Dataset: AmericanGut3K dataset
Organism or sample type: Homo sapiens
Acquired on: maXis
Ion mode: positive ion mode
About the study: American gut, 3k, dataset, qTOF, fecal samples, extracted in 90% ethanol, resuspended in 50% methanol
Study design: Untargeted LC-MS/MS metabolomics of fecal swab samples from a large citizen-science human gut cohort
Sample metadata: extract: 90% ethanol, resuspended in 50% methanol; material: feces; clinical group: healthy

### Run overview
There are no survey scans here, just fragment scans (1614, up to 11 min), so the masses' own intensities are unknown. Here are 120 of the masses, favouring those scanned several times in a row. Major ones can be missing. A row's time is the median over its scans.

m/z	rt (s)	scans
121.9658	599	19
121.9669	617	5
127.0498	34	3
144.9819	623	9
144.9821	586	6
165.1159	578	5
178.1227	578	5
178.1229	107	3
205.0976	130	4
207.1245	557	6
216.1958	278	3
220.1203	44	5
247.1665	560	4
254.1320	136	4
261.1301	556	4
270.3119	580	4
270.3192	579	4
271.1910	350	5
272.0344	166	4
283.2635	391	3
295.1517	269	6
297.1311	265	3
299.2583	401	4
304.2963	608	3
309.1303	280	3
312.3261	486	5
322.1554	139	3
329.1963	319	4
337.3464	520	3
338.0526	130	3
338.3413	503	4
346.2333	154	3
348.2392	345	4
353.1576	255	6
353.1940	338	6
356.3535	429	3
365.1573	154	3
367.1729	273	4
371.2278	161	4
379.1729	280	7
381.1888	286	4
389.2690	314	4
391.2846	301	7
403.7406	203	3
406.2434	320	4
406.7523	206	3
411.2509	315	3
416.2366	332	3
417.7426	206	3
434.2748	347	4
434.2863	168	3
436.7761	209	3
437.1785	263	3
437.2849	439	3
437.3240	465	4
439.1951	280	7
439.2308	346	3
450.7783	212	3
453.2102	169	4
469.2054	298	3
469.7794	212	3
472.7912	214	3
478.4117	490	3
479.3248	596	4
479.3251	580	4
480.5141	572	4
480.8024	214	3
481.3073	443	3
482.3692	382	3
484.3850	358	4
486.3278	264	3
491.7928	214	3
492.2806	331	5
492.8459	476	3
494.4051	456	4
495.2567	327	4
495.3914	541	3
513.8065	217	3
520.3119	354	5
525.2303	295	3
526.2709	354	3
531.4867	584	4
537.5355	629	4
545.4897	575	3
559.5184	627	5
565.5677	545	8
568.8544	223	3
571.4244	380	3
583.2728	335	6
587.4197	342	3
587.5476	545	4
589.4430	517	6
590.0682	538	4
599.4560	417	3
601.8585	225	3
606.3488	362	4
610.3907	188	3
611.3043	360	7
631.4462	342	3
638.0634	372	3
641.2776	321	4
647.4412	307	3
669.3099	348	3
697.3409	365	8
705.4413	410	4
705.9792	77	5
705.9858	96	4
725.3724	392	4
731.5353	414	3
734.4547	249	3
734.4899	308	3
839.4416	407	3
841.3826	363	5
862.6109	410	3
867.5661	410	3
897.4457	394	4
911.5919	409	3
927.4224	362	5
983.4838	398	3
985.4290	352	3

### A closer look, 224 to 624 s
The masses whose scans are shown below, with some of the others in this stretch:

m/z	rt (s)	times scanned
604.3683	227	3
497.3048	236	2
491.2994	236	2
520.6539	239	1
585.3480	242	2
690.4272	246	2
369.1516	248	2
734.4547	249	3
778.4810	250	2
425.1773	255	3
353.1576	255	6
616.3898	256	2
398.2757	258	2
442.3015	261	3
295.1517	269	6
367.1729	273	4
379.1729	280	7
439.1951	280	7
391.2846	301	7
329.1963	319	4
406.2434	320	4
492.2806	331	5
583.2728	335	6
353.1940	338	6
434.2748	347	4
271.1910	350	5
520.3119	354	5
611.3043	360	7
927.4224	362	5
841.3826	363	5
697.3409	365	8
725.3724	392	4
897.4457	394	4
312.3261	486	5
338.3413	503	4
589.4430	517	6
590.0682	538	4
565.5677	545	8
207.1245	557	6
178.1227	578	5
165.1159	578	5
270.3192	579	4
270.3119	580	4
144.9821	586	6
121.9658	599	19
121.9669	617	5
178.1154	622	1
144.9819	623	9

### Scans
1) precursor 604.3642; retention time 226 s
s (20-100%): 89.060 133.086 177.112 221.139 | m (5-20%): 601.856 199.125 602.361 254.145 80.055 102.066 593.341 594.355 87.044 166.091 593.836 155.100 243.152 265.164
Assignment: Small ions: 133.086 C6H13O3+, 89.060 C4H9O2+, 87.044 C4H7O2+. Often a marker: 133.086 (polyethylene glycol unit), 89.060 (polyethylene glycol unit); isomers are possible. No formula scored well. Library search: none.

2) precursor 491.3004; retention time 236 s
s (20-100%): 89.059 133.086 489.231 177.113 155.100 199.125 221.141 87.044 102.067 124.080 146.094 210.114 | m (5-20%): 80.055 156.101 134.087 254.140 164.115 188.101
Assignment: Tentative composition C28H43O7+. A better scan would help confirm this. Confidence 0.76.
Peaks: m/z 87.044 C4H7O2+

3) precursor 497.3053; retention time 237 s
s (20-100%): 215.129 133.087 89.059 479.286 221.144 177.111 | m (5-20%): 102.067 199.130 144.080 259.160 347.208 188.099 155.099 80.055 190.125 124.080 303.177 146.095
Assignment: Small ions: 146.095 C10H12N+, 89.059 C4H9O2+. Often a marker: 89.059 (polyethylene glycol unit); isomers are possible. No formula scored well. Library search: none.

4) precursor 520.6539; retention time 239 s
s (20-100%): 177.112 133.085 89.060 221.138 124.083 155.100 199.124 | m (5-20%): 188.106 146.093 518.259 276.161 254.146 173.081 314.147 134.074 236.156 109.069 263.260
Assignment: Small ions: 89.060 C4H9O2+. Often a marker: 89.060 (polyethylene glycol unit); isomers are possible. No formula scored well. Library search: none.

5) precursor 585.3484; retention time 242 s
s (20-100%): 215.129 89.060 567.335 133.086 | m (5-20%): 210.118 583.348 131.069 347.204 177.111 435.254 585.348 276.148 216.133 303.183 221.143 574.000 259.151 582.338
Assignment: Tentative composition C27H53O13+. A better scan would help confirm this.

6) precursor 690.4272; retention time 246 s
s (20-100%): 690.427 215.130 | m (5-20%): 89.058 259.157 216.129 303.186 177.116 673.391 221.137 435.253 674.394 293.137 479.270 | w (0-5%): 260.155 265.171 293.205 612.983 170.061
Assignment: The ion is C31H64NO15+. A better scan would help confirm this. Confidence 0.92.
Peaks: m/z 690.427 C31H64NO15+ (precursor); m/z 674.394 C30H60NO15+; m/z 293.137 C16H21O5+; m/z 259.157 C16H21NO2+•; m/z 221.137 C10H21O5+; m/z 215.130 C14H17NO+•; m/z 177.116 C11H15NO+•

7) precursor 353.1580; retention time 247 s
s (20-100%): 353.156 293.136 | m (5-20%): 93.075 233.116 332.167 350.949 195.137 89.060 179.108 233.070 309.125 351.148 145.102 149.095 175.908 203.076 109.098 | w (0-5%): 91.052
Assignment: Tentative composition C16H26NaO7+. A better scan would help confirm this.

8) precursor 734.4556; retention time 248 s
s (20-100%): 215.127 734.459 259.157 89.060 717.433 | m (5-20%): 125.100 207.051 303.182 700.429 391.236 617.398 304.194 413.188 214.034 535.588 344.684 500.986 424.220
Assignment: Small ions: 89.060 C4H9O2+. Often a marker: 89.060 (polyethylene glycol unit); isomers are possible. No formula scored well. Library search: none.

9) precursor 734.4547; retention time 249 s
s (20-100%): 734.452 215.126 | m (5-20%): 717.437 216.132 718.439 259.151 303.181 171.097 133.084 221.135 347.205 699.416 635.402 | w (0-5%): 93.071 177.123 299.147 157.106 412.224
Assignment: C33H68NO16+; most likely C33H64O16 as [M+NH4]+. No structure assigned. A better scan would help confirm this. Confidence 0.80.
Peaks: m/z 734.452 C33H68NO16+ (precursor); m/z 699.416 C33H63O15+; m/z 635.402 C32H59O12+; m/z 347.205 C17H31O7+; m/z 303.181 C15H27O6+; m/z 299.147 C15H23O6+; m/z 215.126 C11H19O4+; m/z 93.071 C7H9+

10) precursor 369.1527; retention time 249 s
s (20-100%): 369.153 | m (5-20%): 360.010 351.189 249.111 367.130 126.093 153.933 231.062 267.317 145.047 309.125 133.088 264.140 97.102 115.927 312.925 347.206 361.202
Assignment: Tentative composition C16H26NaO8+. A better scan would help confirm this.

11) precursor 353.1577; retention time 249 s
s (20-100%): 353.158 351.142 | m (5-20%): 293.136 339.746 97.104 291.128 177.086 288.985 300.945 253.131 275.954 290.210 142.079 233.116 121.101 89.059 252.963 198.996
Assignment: Tentative composition C16H26NaO7+. A better scan would help confirm this.

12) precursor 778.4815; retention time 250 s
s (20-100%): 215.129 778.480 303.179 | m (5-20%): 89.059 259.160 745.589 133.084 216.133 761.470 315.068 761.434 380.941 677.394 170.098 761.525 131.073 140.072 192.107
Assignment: The ion is C35H72NO17+. A better scan would help confirm this. Confidence 0.92.
Peaks: m/z 778.480 C35H72NO17+ (precursor); m/z 677.394 C30H61O16+; m/z 303.179 C15H27O6+; m/z 215.129 C14H17NO+•; m/z 89.059 C4H9O2+

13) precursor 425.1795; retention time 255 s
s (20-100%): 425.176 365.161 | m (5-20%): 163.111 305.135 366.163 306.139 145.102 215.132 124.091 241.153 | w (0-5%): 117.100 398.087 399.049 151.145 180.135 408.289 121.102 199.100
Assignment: No formula scored well. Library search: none.

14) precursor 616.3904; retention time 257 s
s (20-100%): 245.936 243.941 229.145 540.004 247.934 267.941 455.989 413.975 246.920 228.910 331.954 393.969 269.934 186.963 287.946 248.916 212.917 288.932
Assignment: Tentative composition C28H58NO13+. A better scan would help confirm this. Some main peaks are unassigned, so the spectrum may be mixed.

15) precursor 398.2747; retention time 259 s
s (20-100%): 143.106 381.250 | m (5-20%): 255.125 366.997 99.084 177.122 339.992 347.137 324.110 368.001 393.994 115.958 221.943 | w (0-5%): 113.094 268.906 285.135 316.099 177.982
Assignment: Tentative composition C18H40NO8+. Confidence 0.63.
Peaks: m/z 381.250 C18H37O8+; m/z 143.106 C8H15O2+
Candidates for C18H36O8 [M+NH4]+, with the chance of each: CCCCCC(=O)OCCOCCOCCOCCOCCOCCO 10%; CCC(C)C1C(CO)OC(OC(C)(CC)CC(CO)OCO)C(O)C1O 7%; CC(=O)CCCCOCCOCCOCCOCCOCCOCCO 6%; CCC1(COCCOCCOCCOCCOCCOCCO)COC1 6%; other 71%

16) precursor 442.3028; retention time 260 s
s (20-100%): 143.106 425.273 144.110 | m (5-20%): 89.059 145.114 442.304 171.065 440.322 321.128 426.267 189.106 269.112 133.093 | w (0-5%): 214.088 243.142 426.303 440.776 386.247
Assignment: [M+NH4]+ of C20H40O9; best candidate, uncertain: CCCCCC(=O)OCCOCCOCCOCCOCCOCCOCCO. A better scan would help confirm this. Confidence 0.70.
Peaks: m/z 442.304 C20H44NO9+ (precursor); m/z 426.267 C19H40NO9+; m/z 425.273 C20H41O9+; m/z 171.065 C8H11O4+; m/z 143.106 C8H15O2+; m/z 89.059 C4H9O2+
Candidates for C20H40O9 [M+NH4]+, with the chance of each: CCCCCC(=O)OCCOCCOCCOCCOCCOCCOCCO 70%; other 30%

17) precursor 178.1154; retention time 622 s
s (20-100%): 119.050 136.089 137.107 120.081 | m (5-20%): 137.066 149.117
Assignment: No formula scored well. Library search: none.

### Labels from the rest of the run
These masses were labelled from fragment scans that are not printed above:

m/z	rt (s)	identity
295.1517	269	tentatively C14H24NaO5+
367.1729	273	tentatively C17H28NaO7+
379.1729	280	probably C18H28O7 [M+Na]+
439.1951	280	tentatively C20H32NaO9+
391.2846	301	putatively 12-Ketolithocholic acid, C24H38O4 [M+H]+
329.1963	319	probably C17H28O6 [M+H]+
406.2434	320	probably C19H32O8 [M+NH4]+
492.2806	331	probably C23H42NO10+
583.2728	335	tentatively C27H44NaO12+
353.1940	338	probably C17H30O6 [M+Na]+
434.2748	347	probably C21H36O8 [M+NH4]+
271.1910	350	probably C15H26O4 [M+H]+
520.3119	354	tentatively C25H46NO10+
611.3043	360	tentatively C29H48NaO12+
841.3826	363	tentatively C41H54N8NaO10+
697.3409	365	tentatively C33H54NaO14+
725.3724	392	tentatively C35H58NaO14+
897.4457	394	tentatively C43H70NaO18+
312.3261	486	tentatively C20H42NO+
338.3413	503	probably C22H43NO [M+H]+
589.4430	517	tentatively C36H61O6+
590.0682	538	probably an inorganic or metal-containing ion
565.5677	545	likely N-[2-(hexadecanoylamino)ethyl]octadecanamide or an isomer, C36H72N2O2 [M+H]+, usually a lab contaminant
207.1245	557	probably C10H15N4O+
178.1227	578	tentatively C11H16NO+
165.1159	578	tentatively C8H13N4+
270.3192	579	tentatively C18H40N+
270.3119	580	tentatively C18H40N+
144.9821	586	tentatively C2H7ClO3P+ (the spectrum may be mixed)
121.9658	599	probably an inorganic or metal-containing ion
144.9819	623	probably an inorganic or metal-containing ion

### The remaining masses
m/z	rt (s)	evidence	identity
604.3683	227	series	likely a PEG-type polymer or detergent, one of a series with steps of C2H4O
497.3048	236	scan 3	unknown
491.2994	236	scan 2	tentatively C28H43O7+, in a PEG-type series, so probably a contaminant
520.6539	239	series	likely a PEG-type polymer or detergent, one of a series with steps of C2H4O
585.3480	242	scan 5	tentatively C27H53O13+, in a PEG-type series, so probably a contaminant
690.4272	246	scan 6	probably C31H64NO15+
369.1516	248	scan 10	tentatively C16H26NaO8+
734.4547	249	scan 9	probably C33H64O16 [M+NH4]+
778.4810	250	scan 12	probably C35H72NO17+
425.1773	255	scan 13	unknown
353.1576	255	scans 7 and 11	tentatively C16H26NaO7+
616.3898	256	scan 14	tentatively C28H58NO13+ (the spectrum may be mixed)
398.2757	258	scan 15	tentatively C18H40NO8+, in a PEG-type series, so probably a contaminant
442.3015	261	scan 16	tentatively CCCCCC(=O)OCCOCCOCCOCCOCCOCCOCCO, C20H40O9 [M+NH4]+, usually a lab contaminant
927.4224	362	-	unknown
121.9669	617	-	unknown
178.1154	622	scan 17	unknown